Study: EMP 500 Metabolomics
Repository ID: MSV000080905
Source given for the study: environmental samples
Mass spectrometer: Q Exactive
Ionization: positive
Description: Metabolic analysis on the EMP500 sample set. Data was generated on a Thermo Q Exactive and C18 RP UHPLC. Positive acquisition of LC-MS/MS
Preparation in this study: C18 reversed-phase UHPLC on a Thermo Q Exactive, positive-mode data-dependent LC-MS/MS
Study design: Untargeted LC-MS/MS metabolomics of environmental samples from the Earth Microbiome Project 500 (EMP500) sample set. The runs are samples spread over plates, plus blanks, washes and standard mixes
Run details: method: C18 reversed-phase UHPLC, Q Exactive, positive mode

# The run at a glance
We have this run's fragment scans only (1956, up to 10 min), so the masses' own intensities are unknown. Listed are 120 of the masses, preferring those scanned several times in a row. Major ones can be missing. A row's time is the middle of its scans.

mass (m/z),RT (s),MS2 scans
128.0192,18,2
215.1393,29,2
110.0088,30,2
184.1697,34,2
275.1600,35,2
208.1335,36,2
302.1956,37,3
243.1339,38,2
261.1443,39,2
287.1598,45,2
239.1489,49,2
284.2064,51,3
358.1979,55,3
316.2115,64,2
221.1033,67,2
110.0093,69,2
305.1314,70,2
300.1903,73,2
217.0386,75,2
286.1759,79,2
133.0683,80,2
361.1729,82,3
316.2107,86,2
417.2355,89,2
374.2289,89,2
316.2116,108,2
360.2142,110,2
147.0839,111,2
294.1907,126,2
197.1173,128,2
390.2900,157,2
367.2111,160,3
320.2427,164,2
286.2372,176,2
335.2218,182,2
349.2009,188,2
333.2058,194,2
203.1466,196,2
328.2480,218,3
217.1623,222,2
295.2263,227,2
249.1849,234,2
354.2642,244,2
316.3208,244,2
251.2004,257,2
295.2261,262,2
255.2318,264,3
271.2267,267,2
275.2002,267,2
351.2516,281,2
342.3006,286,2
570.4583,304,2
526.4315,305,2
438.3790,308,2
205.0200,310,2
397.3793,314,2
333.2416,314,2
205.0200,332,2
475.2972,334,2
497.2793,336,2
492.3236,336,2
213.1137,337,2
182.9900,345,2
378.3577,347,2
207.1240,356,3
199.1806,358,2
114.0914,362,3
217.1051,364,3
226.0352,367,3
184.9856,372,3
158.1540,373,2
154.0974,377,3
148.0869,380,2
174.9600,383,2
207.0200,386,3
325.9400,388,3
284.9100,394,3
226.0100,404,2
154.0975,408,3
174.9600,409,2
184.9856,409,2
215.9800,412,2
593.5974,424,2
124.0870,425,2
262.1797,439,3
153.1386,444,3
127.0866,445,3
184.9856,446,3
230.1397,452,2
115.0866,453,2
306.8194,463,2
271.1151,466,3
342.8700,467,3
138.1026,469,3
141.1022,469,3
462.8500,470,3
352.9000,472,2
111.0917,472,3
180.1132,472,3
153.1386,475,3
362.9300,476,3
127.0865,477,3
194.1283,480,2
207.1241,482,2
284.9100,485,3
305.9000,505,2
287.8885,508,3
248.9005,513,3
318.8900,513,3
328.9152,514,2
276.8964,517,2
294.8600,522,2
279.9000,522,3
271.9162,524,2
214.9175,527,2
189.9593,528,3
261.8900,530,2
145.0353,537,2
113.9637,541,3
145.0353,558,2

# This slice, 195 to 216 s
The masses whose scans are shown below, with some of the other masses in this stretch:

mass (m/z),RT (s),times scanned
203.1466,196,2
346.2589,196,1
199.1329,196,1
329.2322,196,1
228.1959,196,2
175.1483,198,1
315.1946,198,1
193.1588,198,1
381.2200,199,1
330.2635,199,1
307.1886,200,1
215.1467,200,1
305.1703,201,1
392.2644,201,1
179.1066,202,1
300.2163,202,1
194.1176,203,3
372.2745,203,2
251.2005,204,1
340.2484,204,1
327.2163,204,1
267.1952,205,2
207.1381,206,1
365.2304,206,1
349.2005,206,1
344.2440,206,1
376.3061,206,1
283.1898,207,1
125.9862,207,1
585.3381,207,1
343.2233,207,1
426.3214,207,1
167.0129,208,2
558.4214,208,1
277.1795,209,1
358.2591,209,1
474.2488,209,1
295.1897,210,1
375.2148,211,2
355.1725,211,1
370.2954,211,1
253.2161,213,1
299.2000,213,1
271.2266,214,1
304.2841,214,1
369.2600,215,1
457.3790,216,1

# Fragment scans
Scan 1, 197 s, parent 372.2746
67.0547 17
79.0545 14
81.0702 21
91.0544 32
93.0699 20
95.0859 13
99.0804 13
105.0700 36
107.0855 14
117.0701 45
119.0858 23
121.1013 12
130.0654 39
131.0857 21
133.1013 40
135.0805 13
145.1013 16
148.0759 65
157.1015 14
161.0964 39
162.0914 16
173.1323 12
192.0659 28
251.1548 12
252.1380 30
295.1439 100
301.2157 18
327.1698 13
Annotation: The ion is C20H38NO5+.
Peak assignments: 301.2157 = C20H29O2+; 173.1323 = C13H17+; 162.0914 = C10H12NO+; 161.0964 = C11H13O+; 157.1015 = C12H13+; 145.1013 = C11H13+; 135.0805 = C9H11O+; 133.1013 = C10H13+; 131.0857 = C10H11+; 121.1013 = C9H13+; 119.0858 = C9H11+; 117.0701 = C9H9+; 107.0855 = C8H11+; 105.0700 = C8H9+; 99.0804 = C6H11O+; 95.0859 = C7H11+; 93.0699 = C7H9+; 91.0544 = C7H7+; 81.0702 = C6H9+; 79.0545 = C6H7+; 67.0547 = C5H7+

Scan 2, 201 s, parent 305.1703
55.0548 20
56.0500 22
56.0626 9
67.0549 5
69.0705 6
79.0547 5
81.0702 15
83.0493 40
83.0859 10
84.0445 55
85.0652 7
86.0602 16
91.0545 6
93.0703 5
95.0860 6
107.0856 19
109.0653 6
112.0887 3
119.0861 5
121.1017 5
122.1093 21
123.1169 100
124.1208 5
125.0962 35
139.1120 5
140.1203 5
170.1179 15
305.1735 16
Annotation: Tentative formulas, best first: C13H25N2O6+, score 0.52. The first would be C13H24N2O6 as [M+H]+. Assuming C13H25N2O6+: fragments: 170.1179 C9H16NO2+, 139.1120 C9H15O+, 125.0962 C8H13O+, 123.1169 C9H15+, 121.1017 C9H13+, 119.0861 C9H11+, 109.0653 C7H9O+, 107.0856 C8H11+, 95.0860 C7H11+, 93.0703 C7H9+, 91.0545 C7H7+, 86.0602 C4H8NO+, 85.0652 C5H9O+, 84.0445 C4H6NO+, 83.0859 C6H11+, 83.0493 C5H7O+, 81.0702 C6H9+, 79.0547 C6H7+, 69.0705 C5H9+, 67.0549 C5H7+, 56.0500 C3H6N+, 55.0548 C4H7+. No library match.

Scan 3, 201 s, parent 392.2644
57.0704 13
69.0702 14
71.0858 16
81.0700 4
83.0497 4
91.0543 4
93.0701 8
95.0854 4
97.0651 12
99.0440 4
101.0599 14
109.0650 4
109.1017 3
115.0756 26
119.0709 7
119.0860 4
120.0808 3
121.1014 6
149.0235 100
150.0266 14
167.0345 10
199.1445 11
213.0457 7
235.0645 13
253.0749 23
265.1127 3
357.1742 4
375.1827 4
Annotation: Ion formula probably C19H38NO7+.
Peak assignments: 167.0345 = C8H7O4+; 149.0235 = C8H5O3+; 121.1014 = C9H13+; 119.0709 = C5H11O3+; 115.0756 = C6H11O2+; 101.0599 = C5H9O2+; 97.0651 = C6H9O+; 95.0854 = C7H11+; 93.0701 = C7H9+; 91.0543 = C7H7+; 81.0700 = C6H9+; 71.0858 = C5H11+; 69.0702 = C5H9+; 57.0704 = C4H9+

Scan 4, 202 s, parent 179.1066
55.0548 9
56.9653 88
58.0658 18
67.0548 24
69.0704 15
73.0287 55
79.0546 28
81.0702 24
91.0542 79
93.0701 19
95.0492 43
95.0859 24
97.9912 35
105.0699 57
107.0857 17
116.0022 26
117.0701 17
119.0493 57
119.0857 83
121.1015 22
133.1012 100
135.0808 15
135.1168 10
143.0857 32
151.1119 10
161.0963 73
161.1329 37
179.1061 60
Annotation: Likely formula C11H14O2 ([M+H]+, ion C11H15O2+).
Peak assignments: 179.1061 = precursor; 161.0963 = C11H13O+ (loss of H2O); 151.1119 = C10H15O+ (loss of CO); 143.0857 = C11H11+ (loss of 2 H2O); 135.1168 = C10H15+ (loss of CO2); 135.0808 = C9H11O+ (loss of C2H4O); 133.1012 = C10H13+ (loss of CH2O2); 121.1015 = C9H13+ (loss of C2H2O2); 119.0857 = C9H11+ (loss of C2H4O2); 119.0493 = C8H7O+ (loss of C3H8O); 117.0701 = C9H9+ (loss of C2H6O2); 107.0857 = C8H11+ (loss of C3H4O2); 105.0699 = C8H9+ (loss of C3H6O2); 95.0859 = C7H11+ (loss of C4H4O2); 95.0492 = C6H7O+ (loss of C5H8O); 93.0701 = C7H9+ (loss of C4H6O2); 91.0542 = C7H7+ (loss of C4H8O2); 81.0702 = C6H9+ (loss of C5H6O2); 79.0546 = C6H7+; 73.0287 = C3H5O2+; 69.0704 = C5H9+; 67.0548 = C5H7+; 55.0548 = C4H7+

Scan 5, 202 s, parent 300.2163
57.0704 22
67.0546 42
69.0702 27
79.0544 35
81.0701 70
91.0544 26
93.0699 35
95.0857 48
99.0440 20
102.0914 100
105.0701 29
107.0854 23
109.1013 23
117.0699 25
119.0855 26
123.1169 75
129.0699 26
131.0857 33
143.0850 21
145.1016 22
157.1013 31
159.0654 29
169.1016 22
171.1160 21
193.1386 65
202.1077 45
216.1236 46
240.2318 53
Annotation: The ion is C16H30NO4+. This scan alone may not settle the call.
Peak assignments: 216.1236 = C10H18NO4+ (loss of C6H12); 202.1077 = C9H16NO4+ (loss of C7H14); 171.1160 = C13H15+; 169.1016 = C13H13+; 159.0654 = C7H11O4+; 157.1013 = C12H13+; 145.1016 = C11H13+; 143.0850 = C11H11+; 131.0857 = C10H11+; 129.0699 = C10H9+; 123.1169 = C9H15+; 119.0855 = C9H11+; 117.0699 = C9H9+; 109.1013 = C8H13+; 107.0854 = C8H11+; 105.0701 = C8H9+; 99.0440 = C5H7O2+; 95.0857 = C7H11+; 93.0699 = C7H9+; 91.0544 = C7H7+; 81.0701 = C6H9+; 79.0544 = C6H7+; 69.0702 = C5H9+; 67.0546 = C5H7+; 57.0704 = C4H9+

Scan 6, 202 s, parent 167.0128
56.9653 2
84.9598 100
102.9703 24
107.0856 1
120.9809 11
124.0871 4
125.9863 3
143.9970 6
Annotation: Likely inorganic or metal-containing ion.

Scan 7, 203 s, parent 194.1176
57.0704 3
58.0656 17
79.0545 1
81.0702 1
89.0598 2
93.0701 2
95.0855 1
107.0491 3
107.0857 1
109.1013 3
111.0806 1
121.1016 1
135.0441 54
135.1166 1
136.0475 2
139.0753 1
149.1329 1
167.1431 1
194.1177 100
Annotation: Likely formula C11H16NO2 ([M]+, ion C11H16NO2+).
Chance of each structure for C11H16NO2 [M]+: (4-carboxyphenyl)methyl-trimethylazanium, C[N+](C)(C)Cc1ccc(C(=O)O)cc1, p=46%; something else, p=54%
Peak assignments: 194.1177 = precursor; 135.0441 = C8H7O2+ (loss of C3H9N); 109.1013 = C8H13+ (loss of C3H3NO2); 107.0491 = C7H7O+ (loss of C4H9NO); 58.0656 = C3H8N+; 57.0704 = C4H9+

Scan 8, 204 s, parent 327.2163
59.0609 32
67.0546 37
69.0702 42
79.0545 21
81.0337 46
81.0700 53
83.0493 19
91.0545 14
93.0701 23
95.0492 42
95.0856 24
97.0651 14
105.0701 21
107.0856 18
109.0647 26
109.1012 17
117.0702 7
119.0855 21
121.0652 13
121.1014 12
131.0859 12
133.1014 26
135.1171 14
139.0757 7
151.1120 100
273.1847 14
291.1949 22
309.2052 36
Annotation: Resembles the [M+H]+ spectrum of FA 18:3;O (m/z 295.2268); the precursor differs by +O2. So [M+H]+ of C18H30O5. Probably two more oxygens; the site is not known. Treat the relationship as a lead only.
Peak assignments: 309.2052 = C18H29O4+ (loss of H2O); 291.1949 = C18H27O3+ (loss of 2 H2O); 151.1120 = C10H15O+; 139.0757 = C8H11O2+; 135.1171 = C10H15+; 133.1014 = C10H13+; 131.0859 = C10H11+; 121.1014 = C9H13+; 119.0855 = C9H11+; 117.0702 = C9H9+; 109.1012 = C8H13+; 109.0647 = C7H9O+; 107.0856 = C8H11+; 105.0701 = C8H9+; 97.0651 = C6H9O+; 95.0856 = C7H11+; 95.0492 = C6H7O+; 93.0701 = C7H9+; 91.0545 = C7H7+; 83.0493 = C5H7O+; 81.0700 = C6H9+; 81.0337 = C5H5O+; 79.0545 = C6H7+; 69.0702 = C5H9+; 67.0546 = C5H7+

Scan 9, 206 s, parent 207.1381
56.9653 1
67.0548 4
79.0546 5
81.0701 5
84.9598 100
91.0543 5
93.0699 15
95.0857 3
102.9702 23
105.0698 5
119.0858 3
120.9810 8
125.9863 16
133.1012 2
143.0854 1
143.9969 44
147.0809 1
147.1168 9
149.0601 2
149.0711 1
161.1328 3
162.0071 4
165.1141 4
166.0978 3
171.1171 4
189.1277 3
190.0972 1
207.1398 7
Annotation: Likely formula C13H18O2 ([M+H]+, ion C13H19O2+). Some main peaks are unassigned, so the spectrum may be mixed.

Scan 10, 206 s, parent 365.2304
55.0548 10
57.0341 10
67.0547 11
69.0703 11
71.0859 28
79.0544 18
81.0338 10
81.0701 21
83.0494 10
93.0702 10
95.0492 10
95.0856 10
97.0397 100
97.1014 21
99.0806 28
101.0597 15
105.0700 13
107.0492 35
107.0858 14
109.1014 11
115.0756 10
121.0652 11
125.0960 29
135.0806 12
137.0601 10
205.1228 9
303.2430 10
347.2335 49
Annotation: Ion formula probably C21H33O5+. This scan alone may not settle the call.
Peak assignments: 205.1228 = C13H17O2+; 137.0601 = C8H9O2+; 135.0806 = C9H11O+; 125.0960 = C8H13O+; 121.0652 = C8H9O+; 115.0756 = C6H11O2+; 109.1014 = C8H13+; 107.0858 = C8H11+; 107.0492 = C7H7O+; 105.0700 = C8H9+; 101.0597 = C5H9O2+; 99.0806 = C6H11O+; 97.1014 = C7H13+; 95.0856 = C7H11+; 95.0492 = C6H7O+; 93.0702 = C7H9+; 83.0494 = C5H7O+; 81.0701 = C6H9+; 81.0338 = C5H5O+; 79.0544 = C6H7+; 71.0859 = C5H11+; 69.0703 = C5H9+; 67.0547 = C5H7+; 57.0341 = C3H5O+; 55.0548 = C4H7+

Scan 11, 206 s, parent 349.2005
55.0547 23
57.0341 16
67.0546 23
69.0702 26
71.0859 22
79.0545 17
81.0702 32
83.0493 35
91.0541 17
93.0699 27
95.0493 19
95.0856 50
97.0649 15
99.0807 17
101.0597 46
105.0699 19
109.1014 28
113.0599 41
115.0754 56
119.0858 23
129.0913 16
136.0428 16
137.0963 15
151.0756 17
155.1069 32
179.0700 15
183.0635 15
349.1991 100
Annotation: Appears at about the same time as scan 8, and together they fit one molecule, C18H30O5, as [M+H]+ there and [M+Na]+ here. Going by this scan only: Likely formula C20H28O5 ([M+H]+, ion C20H29O5+).
Peak assignments: 349.1991 = precursor; 179.0700 = C10H11O3+; 155.1069 = C9H15O2+; 151.0756 = C9H11O2+; 137.0963 = C9H13O+; 129.0913 = C7H13O2+; 119.0858 = C9H11+; 115.0754 = C6H11O2+; 113.0599 = C6H9O2+; 109.1014 = C8H13+; 105.0699 = C8H9+; 101.0597 = C5H9O2+; 99.0807 = C6H11O+; 97.0649 = C6H9O+; 95.0856 = C7H11+; 95.0493 = C6H7O+; 93.0699 = C7H9+; 91.0541 = C7H7+; 83.0493 = C5H7O+; 81.0702 = C6H9+; 79.0545 = C6H7+; 71.0859 = C5H11+; 69.0702 = C5H9+; 67.0546 = C5H7+; 57.0341 = C3H5O+; 55.0547 = C4H7+

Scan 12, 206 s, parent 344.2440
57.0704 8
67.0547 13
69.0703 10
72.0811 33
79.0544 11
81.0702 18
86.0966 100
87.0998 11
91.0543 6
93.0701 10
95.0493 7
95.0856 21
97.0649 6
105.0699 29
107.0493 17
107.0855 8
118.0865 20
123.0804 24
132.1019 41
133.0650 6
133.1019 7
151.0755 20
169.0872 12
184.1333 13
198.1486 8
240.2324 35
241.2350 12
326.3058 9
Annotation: Elutes with scan 8, and the two masses fit one molecule, C18H30O5, as [M+H]+ there and [M+NH4]+ here. So this ion is probably C18H34NO5+.
Peak assignments: 240.2324 = C15H30NO+; 198.1486 = C11H20NO2+; 184.1333 = C10H18NO2+; 169.0872 = C9H13O3+; 151.0755 = C9H11O2+; 133.1019 = C10H13+; 133.0650 = C9H9O+; 123.0804 = C8H11O+; 107.0855 = C8H11+; 107.0493 = C7H7O+; 105.0699 = C8H9+; 97.0649 = C6H9O+; 95.0856 = C7H11+; 95.0493 = C6H7O+; 93.0701 = C7H9+; 91.0543 = C7H7+; 81.0702 = C6H9+; 79.0544 = C6H7+; 69.0703 = C5H9+; 67.0547 = C5H7+; 57.0704 = C4H9+

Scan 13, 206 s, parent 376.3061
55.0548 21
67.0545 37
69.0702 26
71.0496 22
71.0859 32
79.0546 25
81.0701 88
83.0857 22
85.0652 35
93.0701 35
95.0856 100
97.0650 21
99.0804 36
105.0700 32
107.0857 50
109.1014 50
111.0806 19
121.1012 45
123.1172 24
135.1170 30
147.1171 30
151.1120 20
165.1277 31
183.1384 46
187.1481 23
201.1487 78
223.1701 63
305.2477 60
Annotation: Likely formula C20H38O5 ([M+NH4]+, ion C20H42NO5+).
Peak assignments: 305.2477 = C20H33O2+; 201.1487 = C11H21O3+; 187.1481 = C14H19+; 183.1384 = C11H19O2+; 165.1277 = C11H17O+; 151.1120 = C10H15O+; 147.1171 = C11H15+; 135.1170 = C10H15+; 123.1172 = C9H15+; 121.1012 = C9H13+; 111.0806 = C7H11O+; 109.1014 = C8H13+; 107.0857 = C8H11+; 105.0700 = C8H9+; 99.0804 = C6H11O+; 97.0650 = C6H9O+; 95.0856 = C7H11+; 93.0701 = C7H9+; 85.0652 = C5H9O+; 83.0857 = C6H11+; 81.0701 = C6H9+; 79.0546 = C6H7+; 71.0859 = C5H11+; 71.0496 = C4H7O+; 69.0702 = C5H9+; 67.0545 = C5H7+; 55.0548 = C4H7+

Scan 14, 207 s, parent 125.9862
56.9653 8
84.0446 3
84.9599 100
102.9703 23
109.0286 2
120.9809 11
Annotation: Reads as calcium adduct ion (CaC3H4NO2+).

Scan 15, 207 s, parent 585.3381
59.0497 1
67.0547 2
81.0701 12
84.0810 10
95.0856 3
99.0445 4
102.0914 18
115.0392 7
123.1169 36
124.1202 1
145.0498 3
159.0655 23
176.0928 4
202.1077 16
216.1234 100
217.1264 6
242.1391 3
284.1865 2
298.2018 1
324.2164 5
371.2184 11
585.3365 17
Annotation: Ion formula probably C29H49N2O10+.
Peak assignments: 585.3365 = precursor; 371.2184 = C18H31N2O6+; 324.2164 = C18H30NO4+; 216.1234 = C10H18NO4+; 202.1077 = C9H16NO4+; 176.0928 = C7H14NO4+; 159.0655 = C7H11O4+; 123.1169 = C9H15+; 115.0392 = C5H7O3+; 102.0914 = C5H12NO+; 84.0810 = C5H10N+; 81.0701 = C6H9+

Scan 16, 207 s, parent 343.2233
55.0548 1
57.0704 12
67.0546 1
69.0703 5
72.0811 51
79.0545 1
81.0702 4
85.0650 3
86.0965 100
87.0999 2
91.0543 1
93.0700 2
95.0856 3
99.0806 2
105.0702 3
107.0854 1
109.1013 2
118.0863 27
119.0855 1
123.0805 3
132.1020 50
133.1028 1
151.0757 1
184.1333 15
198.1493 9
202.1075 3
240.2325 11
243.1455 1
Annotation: Likely formula C17H30N2O5 ([M+H]+, ion C17H31N2O5+). Likely class: Carboxylic acids and derivatives.
Peak assignments: 240.2325 = C15H30NO+; 198.1493 = C11H20NO2+; 184.1333 = C10H18NO2+; 132.1020 = C6H14NO2+; 118.0863 = C5H12NO2+; 86.0965 = C5H12N+; 72.0811 = C4H10N+; 69.0703 = C5H9+; 57.0704 = C4H9+

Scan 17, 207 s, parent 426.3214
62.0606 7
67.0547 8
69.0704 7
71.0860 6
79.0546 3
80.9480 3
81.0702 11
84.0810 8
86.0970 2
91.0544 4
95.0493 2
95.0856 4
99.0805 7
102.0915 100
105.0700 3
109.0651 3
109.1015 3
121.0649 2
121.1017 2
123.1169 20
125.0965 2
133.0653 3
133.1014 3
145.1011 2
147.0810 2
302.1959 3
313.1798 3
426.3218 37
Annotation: Likely formula C24H43NO5 ([M+H]+, ion C24H44NO5+).
Peak assignments: 426.3218 = precursor; 123.1169 = C9H15+; 102.0915 = C5H12NO+; 99.0805 = C6H11O+; 91.0544 = C7H7+; 84.0810 = C5H10N+; 81.0702 = C6H9+; 71.0860 = C5H11+; 69.0704 = C5H9+; 67.0547 = C5H7+; 62.0606 = C2H8NO+

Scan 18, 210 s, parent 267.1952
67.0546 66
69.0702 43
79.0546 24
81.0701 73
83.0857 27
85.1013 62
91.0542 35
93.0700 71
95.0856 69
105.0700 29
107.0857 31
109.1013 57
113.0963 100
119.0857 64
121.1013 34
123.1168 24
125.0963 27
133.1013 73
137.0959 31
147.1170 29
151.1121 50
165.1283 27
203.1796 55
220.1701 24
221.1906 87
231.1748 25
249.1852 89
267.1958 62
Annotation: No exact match. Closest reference: FA 18:1;O2 ([M+H-H2O]+ 297.2424), shifted by -30.0470 (-C2H6). That gives C16H27O3+. The formula is firmer than the structure.
Peak assignments: 267.1958 = precursor; 249.1852 = C16H25O2+ (loss of H2O); 231.1748 = C16H23O+ (loss of 2 H2O); 165.1283 = C11H17O+; 151.1121 = C10H15O+; 147.1170 = C11H15+; 137.0959 = C9H13O+; 133.1013 = C10H13+; 123.1168 = C9H15+; 121.1013 = C9H13+; 119.0857 = C9H11+; 113.0963 = C7H13O+; 109.1013 = C8H13+; 107.0857 = C8H11+; 105.0700 = C8H9+; 95.0856 = C7H11+; 93.0700 = C7H9+; 91.0542 = C7H7+; 85.1013 = C6H13+; 83.0857 = C6H11+; 81.0701 = C6H9+; 79.0546 = C6H7+; 69.0702 = C5H9+; 67.0546 = C5H7+

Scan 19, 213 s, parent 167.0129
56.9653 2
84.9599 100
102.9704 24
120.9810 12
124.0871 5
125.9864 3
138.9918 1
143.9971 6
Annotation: Likely inorganic or metal-containing ion.

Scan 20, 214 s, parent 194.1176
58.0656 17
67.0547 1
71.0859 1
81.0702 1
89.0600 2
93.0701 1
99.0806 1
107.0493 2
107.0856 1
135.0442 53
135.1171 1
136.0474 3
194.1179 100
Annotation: Likely formula C11H16NO2 ([M]+, ion C11H16NO2+).
Chance of each structure for C11H16NO2 [M]+: (4-carboxyphenyl)methyl-trimethylazanium, C[N+](C)(C)Cc1ccc(C(=O)O)cc1, p=57%; (3-carboxyphenyl)methyl-trimethylazanium, C[N+](C)(C)Cc1cccc(C(=O)O)c1, p=6%; something else, p=37%
Peak assignments: 194.1179 = precursor; 135.0442 = C8H7O2+ (loss of C3H9N); 107.0493 = C7H7O+ (loss of C4H9NO); 58.0656 = C3H8N+

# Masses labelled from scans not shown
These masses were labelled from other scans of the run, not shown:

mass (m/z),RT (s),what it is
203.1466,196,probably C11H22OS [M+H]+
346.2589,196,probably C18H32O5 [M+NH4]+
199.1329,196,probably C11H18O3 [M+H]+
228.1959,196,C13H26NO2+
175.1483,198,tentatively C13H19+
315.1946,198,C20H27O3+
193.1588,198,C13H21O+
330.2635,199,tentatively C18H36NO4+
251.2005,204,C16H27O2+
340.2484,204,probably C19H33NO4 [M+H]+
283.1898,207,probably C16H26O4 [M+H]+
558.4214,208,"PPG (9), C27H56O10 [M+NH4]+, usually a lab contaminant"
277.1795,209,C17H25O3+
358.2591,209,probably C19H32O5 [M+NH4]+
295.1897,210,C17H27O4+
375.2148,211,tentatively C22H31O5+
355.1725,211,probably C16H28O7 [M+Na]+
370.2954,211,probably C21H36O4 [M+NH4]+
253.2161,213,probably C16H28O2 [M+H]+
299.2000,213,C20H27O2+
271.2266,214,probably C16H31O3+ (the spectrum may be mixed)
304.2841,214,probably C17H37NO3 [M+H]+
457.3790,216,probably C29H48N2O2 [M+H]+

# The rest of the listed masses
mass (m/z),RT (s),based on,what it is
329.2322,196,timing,probably [M+H]+ of the molecule that gives 346.2589 (C18H32O5)
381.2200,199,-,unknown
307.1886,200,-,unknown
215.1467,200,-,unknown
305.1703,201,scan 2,unknown
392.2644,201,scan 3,tentatively C19H38NO7+
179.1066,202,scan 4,probably C11H14O2 [M+H]+
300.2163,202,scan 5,probably C16H30NO4+
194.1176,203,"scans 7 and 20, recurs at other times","probably C11H16NO2 [M]+ (perhaps background, or a peak's tail)"
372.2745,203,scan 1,C20H38NO5+
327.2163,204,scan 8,probably C18H30O5 [M+H]+
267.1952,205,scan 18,C16H27O3+
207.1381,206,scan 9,probably C13H18O2 [M+H]+ (the spectrum may be mixed)
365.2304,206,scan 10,tentatively C21H33O5+
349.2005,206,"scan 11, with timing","probably C20H28O5 [M+H]+, though it may just be [M+Na]+ of the molecule that gives 327.2163 (C18H30O5)"
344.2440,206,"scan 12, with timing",probably [M+NH4]+ of the molecule that gives 327.2163 (C18H30O5)
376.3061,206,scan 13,probably C20H38O5 [M+NH4]+
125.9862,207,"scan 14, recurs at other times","probably a calcium adduct ion (perhaps background, or a peak's tail)"
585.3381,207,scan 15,tentatively C29H49N2O10+
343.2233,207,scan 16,probably C17H30N2O5 [M+H]+
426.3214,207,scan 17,probably C24H43NO5 [M+H]+
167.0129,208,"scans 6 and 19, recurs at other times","probably an inorganic or metal-containing ion (perhaps background, or a peak's tail)"
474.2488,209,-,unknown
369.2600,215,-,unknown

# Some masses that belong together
- At 196 s, 2 masses probably come from one molecule, C18H32O5: 346.2589 [M+NH4]+ and 329.2322 [M+H]+.
- At 204 s, 2 masses probably come from one molecule, C18H30O5: 327.2163 [M+H]+ and 344.2440 [M+NH4]+.